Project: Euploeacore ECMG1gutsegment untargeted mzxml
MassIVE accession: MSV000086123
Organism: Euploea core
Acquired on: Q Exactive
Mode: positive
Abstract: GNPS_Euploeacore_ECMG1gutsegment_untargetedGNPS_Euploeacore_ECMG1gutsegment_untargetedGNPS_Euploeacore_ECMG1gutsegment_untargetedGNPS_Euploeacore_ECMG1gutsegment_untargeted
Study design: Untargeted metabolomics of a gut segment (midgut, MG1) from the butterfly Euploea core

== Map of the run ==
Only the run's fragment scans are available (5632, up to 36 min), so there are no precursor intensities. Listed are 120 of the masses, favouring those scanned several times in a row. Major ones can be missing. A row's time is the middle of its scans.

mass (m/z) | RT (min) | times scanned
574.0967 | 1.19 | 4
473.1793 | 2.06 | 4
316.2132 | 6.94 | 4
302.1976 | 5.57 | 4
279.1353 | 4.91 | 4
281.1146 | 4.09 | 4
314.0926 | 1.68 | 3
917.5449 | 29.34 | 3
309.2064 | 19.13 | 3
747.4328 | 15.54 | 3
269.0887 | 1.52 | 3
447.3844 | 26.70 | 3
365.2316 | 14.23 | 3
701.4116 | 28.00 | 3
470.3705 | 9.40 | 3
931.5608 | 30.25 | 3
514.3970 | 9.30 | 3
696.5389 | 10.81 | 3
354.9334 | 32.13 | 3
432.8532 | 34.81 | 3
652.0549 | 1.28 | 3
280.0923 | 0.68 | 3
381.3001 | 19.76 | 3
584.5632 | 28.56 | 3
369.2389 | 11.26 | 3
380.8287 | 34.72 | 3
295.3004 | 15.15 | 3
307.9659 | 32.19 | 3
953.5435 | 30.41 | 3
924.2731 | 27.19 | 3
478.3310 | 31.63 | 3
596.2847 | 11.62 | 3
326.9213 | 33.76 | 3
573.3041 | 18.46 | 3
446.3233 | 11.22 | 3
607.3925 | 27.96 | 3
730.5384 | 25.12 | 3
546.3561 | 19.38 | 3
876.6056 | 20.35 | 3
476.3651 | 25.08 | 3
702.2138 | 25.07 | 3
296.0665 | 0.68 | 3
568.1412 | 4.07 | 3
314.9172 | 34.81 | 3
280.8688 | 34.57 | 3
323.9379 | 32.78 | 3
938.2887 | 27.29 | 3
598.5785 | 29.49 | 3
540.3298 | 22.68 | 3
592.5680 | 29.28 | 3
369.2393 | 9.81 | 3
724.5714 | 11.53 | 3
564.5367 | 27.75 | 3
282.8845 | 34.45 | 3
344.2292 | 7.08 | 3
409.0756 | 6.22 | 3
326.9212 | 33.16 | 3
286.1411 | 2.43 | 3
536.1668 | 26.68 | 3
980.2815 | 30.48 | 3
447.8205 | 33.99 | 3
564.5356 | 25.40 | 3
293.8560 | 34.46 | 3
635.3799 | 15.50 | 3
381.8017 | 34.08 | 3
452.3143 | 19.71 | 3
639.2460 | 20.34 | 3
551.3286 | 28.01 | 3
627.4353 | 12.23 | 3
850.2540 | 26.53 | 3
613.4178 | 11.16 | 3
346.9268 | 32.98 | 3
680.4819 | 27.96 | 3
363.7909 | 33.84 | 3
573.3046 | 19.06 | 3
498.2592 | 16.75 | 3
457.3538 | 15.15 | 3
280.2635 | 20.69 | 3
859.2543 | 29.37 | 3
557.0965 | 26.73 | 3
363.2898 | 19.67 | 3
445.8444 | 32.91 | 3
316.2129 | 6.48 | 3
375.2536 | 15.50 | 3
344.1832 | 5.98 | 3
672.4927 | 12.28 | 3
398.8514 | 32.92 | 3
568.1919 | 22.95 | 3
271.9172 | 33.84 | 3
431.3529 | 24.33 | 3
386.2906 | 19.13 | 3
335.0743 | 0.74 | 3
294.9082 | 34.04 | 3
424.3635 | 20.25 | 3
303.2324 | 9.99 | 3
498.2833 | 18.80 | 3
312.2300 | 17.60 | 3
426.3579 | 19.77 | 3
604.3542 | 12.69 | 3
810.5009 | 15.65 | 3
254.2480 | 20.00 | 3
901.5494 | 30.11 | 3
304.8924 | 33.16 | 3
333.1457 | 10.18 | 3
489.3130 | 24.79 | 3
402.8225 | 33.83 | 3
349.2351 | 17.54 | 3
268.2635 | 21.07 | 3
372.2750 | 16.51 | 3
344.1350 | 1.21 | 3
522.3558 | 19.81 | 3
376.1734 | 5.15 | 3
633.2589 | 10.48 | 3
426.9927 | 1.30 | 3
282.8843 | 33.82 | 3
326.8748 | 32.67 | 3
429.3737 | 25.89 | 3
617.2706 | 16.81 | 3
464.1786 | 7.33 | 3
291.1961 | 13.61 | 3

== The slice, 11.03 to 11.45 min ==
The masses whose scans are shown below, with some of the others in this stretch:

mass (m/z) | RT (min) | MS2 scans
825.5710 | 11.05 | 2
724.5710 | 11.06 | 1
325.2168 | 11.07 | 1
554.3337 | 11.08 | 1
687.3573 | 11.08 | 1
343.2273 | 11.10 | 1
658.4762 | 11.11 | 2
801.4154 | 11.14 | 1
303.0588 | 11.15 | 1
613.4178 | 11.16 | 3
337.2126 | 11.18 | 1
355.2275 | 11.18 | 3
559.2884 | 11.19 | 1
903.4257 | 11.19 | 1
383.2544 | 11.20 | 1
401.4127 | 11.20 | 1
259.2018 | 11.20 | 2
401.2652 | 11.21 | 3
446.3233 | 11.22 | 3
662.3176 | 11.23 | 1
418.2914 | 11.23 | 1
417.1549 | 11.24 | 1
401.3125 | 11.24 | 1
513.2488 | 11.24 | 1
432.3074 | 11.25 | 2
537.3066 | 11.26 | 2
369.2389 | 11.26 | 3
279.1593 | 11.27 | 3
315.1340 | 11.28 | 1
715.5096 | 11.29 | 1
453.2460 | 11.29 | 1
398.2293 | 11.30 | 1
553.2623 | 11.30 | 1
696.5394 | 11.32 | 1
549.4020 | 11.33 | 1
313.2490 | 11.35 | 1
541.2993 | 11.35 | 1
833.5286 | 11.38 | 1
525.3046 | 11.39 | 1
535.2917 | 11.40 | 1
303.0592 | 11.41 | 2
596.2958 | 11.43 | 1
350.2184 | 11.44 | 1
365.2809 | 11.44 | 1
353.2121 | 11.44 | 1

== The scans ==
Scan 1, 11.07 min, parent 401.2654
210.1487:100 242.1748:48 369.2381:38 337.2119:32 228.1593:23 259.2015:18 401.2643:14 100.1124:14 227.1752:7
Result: Composition C20H37N2O6+; not identified further. Confidence 1.00. Class: Fatty Acyls.
Peak assignments: 100.1124 C6H14N+; 210.1487 C12H20NO2+ (C8H17NO4 lost); 227.1752 C12H23N2O2+ (C8H14O4 lost); 228.1593 C12H22NO3+ (C8H15NO3 lost); 242.1748 C13H24NO3+ (C7H13NO3 lost); 259.2015 C13H27N2O3+ (C7H10O3 lost); 337.2119 C18H29N2O4+; 369.2381 C19H33N2O5+ (CH4O lost); 401.2643 precursor

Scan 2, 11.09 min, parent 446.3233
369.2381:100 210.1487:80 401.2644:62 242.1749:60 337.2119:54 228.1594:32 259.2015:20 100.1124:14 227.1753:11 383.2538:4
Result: Precursor loses C2H7N to 401.2644. Low-mass fragments fit 100.1124 C6H14N+. Candidate ion formulas, none certain: C22H44N3O6+, score 0.28.

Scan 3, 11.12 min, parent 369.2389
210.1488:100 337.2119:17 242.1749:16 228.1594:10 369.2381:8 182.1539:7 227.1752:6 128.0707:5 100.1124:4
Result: Composition C19H33N2O5+; not identified further. Confidence 0.99.
Peak assignments: 100.1124 C6H14N+; 128.0707 C6H10NO2+; 182.1539 C11H20NO+ (C8H13NO4 lost); 210.1488 C12H20NO2+ (C7H13NO3 lost); 227.1752 C12H23N2O2+ (C7H10O3 lost); 228.1594 C12H22NO3+ (C7H11NO2 lost); 242.1749 C13H24NO3+ (C6H9NO2 lost); 337.2119 C18H29N2O4+ (CH4O lost); 369.2381 precursor

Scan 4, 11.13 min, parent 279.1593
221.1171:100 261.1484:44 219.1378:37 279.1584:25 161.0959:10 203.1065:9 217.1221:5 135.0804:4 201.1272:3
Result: Composition C16H23O4+; not identified further. Confidence 0.99.
Peak assignments: 161.0959 C11H13O+ (C5H10O3 lost); 203.1065 C13H15O2+ (C3H8O2 lost); 217.1221 C14H17O2+ (C2H6O2 lost); 219.1378 C14H19O2+ (C2H4O2 lost); 221.1171 C13H17O3+ (C3H6O lost); 261.1484 C16H21O3+ (H2O lost); 279.1584 precursor

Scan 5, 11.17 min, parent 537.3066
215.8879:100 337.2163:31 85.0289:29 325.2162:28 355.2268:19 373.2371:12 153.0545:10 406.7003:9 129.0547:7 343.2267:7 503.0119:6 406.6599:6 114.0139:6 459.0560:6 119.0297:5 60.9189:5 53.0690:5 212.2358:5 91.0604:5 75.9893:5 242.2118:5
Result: Ion C29H45O9+, likely [M+H]+ of C29H44O9; structure open. Much of the strong signal is not assigned to this ion.

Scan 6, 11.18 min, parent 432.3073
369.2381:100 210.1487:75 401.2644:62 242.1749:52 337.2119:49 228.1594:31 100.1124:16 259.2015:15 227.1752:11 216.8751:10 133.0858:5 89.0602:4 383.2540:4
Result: Best ion formula, uncertain: C21H42N3O6+. Confidence 0.71.
Peak assignments: 100.1124 C6H14N+; 210.1487 C12H20NO2+; 227.1752 C12H23N2O2+; 228.1594 C12H22NO3+; 242.1749 C13H24NO3+ (C8H18N2O3 lost); 259.2015 C13H27N2O3+ (C8H15NO3 lost); 337.2119 C18H29N2O4+; 369.2381 C19H33N2O5+; 383.2540 C20H35N2O5+; 401.2644 C20H37N2O6+ (CH5N lost)

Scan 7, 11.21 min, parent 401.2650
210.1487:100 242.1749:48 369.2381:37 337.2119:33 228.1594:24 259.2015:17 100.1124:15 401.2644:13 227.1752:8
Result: Composition C20H37N2O6+; not identified further. Confidence 1.00. Class: Fatty Acyls.
Peak assignments: 100.1124 C6H14N+; 210.1487 C12H20NO2+ (C8H17NO4 lost); 227.1752 C12H23N2O2+ (C8H14O4 lost); 228.1594 C12H22NO3+ (C8H15NO3 lost); 242.1749 C13H24NO3+ (C7H13NO3 lost); 259.2015 C13H27N2O3+ (C7H10O3 lost); 337.2119 C18H29N2O4+; 369.2381 C19H33N2O5+ (CH4O lost); 401.2644 precursor

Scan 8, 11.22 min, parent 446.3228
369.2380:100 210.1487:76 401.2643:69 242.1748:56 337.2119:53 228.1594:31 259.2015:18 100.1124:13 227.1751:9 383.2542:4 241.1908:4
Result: Precursor loses C2H7N to 401.2643. Low-mass fragments fit 100.1124 C6H14N+. Candidate ion formulas, none certain: C22H44N3O6+, score 0.10.

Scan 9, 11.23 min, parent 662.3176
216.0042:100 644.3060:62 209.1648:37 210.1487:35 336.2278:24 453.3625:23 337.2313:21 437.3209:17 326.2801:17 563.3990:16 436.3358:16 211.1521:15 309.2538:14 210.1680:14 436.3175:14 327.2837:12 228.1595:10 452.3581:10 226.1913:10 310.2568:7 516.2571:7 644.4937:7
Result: Precursor loses H2O to 644.3060.

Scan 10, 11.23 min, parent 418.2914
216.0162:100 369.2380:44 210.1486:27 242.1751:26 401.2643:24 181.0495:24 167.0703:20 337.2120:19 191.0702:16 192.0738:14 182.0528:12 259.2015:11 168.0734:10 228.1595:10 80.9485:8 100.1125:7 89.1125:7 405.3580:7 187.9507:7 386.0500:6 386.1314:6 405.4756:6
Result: Best ion formula, uncertain: C20H40N3O6+. Confidence 0.57.
Peak assignments: 100.1125 C6H14N+; 167.0703 C9H11O3+; 181.0495 C9H9O4+; 191.0702 C11H11O3+; 210.1486 C12H20NO2+; 228.1595 C12H22NO3+ (C8H18N2O3 lost); 242.1751 C13H24NO3+ (C7H16N2O3 lost); 259.2015 C13H27N2O3+ (C7H13NO3 lost); 337.2120 C18H29N2O4+; 369.2380 C19H33N2O5+; 401.2643 C20H37N2O6+ (NH3 lost)

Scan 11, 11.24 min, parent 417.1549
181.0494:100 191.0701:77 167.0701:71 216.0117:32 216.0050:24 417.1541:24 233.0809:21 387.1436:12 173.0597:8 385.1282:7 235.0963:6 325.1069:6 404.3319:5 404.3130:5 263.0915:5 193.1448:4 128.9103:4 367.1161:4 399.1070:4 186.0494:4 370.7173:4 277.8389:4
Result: Composition C22H25O8+; not identified further. Confidence 1.00. Class: Furanoid lignans.
Peak assignments: 167.0701 C9H11O3+; 173.0597 C11H9O2+; 181.0494 C9H9O4+; 191.0701 C11H11O3+; 233.0809 C13H13O4+ (C9H12O4 lost); 235.0963 C13H15O4+ (C9H10O4 lost); 263.0915 C14H15O5+ (C8H10O3 lost); 325.1069 C19H17O5+ (C3H8O3 lost); 385.1282 C21H21O7+ (CH4O lost); 387.1436 C21H23O7+ (CH2O lost); 417.1541 precursor

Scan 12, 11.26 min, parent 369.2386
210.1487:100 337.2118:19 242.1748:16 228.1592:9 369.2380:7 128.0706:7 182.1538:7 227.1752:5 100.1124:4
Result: Composition C19H33N2O5+; not identified further. Confidence 0.99.
Peak assignments: 100.1124 C6H14N+; 128.0706 C6H10NO2+; 182.1538 C11H20NO+ (C8H13NO4 lost); 210.1487 C12H20NO2+ (C7H13NO3 lost); 227.1752 C12H23N2O2+ (C7H10O3 lost); 228.1592 C12H22NO3+ (C7H11NO2 lost); 242.1748 C13H24NO3+ (C6H9NO2 lost); 337.2118 C18H29N2O4+ (CH4O lost); 369.2380 precursor

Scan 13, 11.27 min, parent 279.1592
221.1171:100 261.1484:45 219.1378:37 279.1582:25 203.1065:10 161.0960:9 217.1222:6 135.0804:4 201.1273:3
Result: Composition C16H23O4+; not identified further. Confidence 0.99.
Peak assignments: 161.0960 C11H13O+ (C5H10O3 lost); 203.1065 C13H15O2+ (C3H8O2 lost); 217.1222 C14H17O2+ (C2H6O2 lost); 219.1378 C14H19O2+ (C2H4O2 lost); 221.1171 C13H17O3+ (C3H6O lost); 261.1484 C16H21O3+ (H2O lost); 279.1582 precursor

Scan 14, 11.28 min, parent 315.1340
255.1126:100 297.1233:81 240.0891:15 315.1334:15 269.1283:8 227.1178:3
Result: Ion C17H19N2O4+, likely [M+H]+ of C17H18N2O4; structure open. Confidence 0.95.
Peak assignments: 240.0891 C14H12N2O2+•; 255.1126 C15H15N2O2+ (C2H4O2 lost); 269.1283 C16H17N2O2+ (CH2O2 lost); 297.1233 C17H17N2O3+ (H2O lost); 315.1334 precursor

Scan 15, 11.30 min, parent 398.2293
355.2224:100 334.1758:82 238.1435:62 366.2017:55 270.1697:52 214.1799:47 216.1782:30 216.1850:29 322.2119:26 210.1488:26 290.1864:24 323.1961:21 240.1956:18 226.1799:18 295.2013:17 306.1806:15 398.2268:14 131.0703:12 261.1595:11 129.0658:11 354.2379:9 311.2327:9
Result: Precursor loses HNCO to 355.2224, C2H5NO2 to 323.1961. Low-mass fragments fit 129.0658 C5H9N2O2+. Candidate ion formulas, none certain: C19H32N3O6+, score 0.39.

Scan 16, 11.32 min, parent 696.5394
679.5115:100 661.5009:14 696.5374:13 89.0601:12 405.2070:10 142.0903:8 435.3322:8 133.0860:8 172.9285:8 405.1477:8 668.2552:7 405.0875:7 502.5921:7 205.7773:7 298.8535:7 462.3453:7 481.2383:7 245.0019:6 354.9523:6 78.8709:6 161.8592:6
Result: Precursor loses NH3 to 679.5115, H2O + NH3 to 661.5009. Low-mass fragments fit 89.0601 C4H9O2+.

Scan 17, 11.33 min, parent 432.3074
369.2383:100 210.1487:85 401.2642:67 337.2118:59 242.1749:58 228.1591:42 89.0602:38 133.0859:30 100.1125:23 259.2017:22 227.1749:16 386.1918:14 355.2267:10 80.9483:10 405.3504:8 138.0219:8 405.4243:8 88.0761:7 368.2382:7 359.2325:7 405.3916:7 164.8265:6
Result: Precursor loses CH5N to 401.2642. Low-mass fragments fit 100.1125 C6H14N+, 89.0602 C4H9O2+, 88.0761 C4H10NO+. Candidate ion formulas, none certain: C21H42N3O6+, score 0.31.

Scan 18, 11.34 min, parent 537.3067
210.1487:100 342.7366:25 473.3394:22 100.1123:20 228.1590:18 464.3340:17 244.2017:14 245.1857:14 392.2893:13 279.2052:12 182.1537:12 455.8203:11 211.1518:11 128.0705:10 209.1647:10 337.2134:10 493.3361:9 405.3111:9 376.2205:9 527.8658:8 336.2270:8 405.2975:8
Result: Best ion formula, uncertain: C29H45O9+. A better scan would help confirm this. Much of the strong signal is not assigned to this ion.

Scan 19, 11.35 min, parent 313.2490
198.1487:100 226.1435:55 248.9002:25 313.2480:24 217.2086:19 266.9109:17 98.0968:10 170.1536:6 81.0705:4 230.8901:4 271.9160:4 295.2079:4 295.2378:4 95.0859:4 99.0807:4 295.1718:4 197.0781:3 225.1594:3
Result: Ion C17H33N2O3+, likely [M+H]+ of C17H32N2O3; structure open. Confidence 0.79.
Chance of each structure for C17H32N2O3 [M+H]+: 0.11 CCCCCNC(=O)CCCCC(=O)NCCCCCC=O (in silico); 0.89 not listed
Peak assignments: 81.0705 C6H9+; 98.0968 C6H12N+; 170.1536 C10H20NO+ (C7H13NO2 lost); 198.1487 C11H20NO2+ (C6H13NO lost); 226.1435 C12H20NO3+ (C5H13N lost); 313.2480 precursor

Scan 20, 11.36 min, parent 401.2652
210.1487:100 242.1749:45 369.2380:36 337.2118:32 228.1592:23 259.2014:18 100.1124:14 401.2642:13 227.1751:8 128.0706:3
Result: Composition C20H37N2O6+; not identified further. Confidence 1.00. Class: Fatty Acyls.
Peak assignments: 100.1124 C6H14N+; 210.1487 C12H20NO2+ (C8H17NO4 lost); 227.1751 C12H23N2O2+ (C8H14O4 lost); 228.1592 C12H22NO3+ (C8H15NO3 lost); 242.1749 C13H24NO3+ (C7H13NO3 lost); 259.2014 C13H27N2O3+ (C7H10O3 lost); 337.2118 C18H29N2O4+; 369.2380 C19H33N2O5+ (CH4O lost); 401.2642 precursor

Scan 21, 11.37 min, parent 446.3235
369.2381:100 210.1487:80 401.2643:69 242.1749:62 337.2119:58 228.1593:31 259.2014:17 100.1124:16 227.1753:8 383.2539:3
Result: Precursor loses C2H7N to 401.2643. Low-mass fragments fit 100.1124 C6H14N+. Candidate ion formulas, none certain: C22H44N3O6+, score 0.11.

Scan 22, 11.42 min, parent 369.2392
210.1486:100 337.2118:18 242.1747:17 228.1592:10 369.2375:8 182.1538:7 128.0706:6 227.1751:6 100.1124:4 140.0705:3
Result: Composition C19H33N2O5+; not identified further. Confidence 0.99.
Peak assignments: 100.1124 C6H14N+; 128.0706 C6H10NO2+; 182.1538 C11H20NO+ (C8H13NO4 lost); 210.1486 C12H20NO2+ (C7H13NO3 lost); 227.1751 C12H23N2O2+ (C7H10O3 lost); 228.1592 C12H22NO3+ (C7H11NO2 lost); 242.1747 C13H24NO3+ (C6H9NO2 lost); 337.2118 C18H29N2O4+ (CH4O lost); 369.2375 precursor

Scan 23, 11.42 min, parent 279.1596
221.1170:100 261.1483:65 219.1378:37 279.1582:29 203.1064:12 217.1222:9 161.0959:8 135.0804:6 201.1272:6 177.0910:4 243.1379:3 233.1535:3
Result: Ion C16H23O4+, likely [M+H]+ of C16H22O4; structure open. Confidence 0.92.
Peak assignments: 135.0804 C9H11O+ (C7H12O3 lost); 161.0959 C11H13O+ (C5H10O3 lost); 177.0910 C11H13O2+ (C5H10O2 lost); 201.1272 C14H17O+ (C2H6O3 lost); 203.1064 C13H15O2+ (C3H8O2 lost); 217.1222 C14H17O2+ (C2H6O2 lost); 219.1378 C14H19O2+ (C2H4O2 lost); 221.1170 C13H17O3+ (C3H6O lost); 261.1483 C16H21O3+ (H2O lost); 279.1582 precursor

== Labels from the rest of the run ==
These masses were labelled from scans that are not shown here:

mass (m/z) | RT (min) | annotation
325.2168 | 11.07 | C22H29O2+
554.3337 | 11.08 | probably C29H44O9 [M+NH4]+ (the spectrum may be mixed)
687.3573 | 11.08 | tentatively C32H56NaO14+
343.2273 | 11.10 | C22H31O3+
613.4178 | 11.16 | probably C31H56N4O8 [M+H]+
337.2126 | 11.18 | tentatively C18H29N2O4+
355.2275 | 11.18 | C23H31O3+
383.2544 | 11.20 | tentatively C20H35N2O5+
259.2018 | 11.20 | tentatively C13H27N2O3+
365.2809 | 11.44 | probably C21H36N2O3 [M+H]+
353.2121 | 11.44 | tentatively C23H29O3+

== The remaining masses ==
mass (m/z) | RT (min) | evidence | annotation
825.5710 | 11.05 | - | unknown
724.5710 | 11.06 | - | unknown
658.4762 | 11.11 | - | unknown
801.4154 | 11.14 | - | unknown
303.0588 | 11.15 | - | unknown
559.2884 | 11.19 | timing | probably [M+Na]+ of the molecule that gives 537.3066 (C29H44O9)
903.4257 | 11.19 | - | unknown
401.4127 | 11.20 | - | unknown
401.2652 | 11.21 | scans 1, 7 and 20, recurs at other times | C20H37N2O6+ (perhaps background, or a peak's tail)
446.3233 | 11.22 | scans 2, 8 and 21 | unknown
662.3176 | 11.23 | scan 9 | unknown
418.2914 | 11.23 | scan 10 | tentatively C20H40N3O6+
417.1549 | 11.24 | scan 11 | C22H25O8+
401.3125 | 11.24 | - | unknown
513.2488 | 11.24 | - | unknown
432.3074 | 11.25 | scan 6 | tentatively C21H42N3O6+
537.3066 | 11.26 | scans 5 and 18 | probably C29H44O9 [M+H]+ (the spectrum may be mixed)
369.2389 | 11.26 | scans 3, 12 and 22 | C19H33N2O5+
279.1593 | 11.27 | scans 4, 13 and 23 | probably C16H22O4 [M+H]+
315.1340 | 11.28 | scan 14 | probably C17H18N2O4 [M+H]+
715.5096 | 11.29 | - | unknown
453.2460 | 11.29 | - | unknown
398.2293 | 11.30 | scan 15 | unknown
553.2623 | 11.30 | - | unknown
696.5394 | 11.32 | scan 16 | unknown
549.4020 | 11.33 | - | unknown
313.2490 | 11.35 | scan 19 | probably C17H32N2O3 [M+H]+
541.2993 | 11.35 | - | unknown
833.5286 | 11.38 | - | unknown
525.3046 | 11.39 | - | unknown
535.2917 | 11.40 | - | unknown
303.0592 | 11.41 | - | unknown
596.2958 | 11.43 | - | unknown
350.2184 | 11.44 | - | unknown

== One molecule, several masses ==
- At 11.26 min, 2 masses probably come from one molecule, C29H44O9: 537.3066 [M+H]+ and 559.2884 [M+Na]+.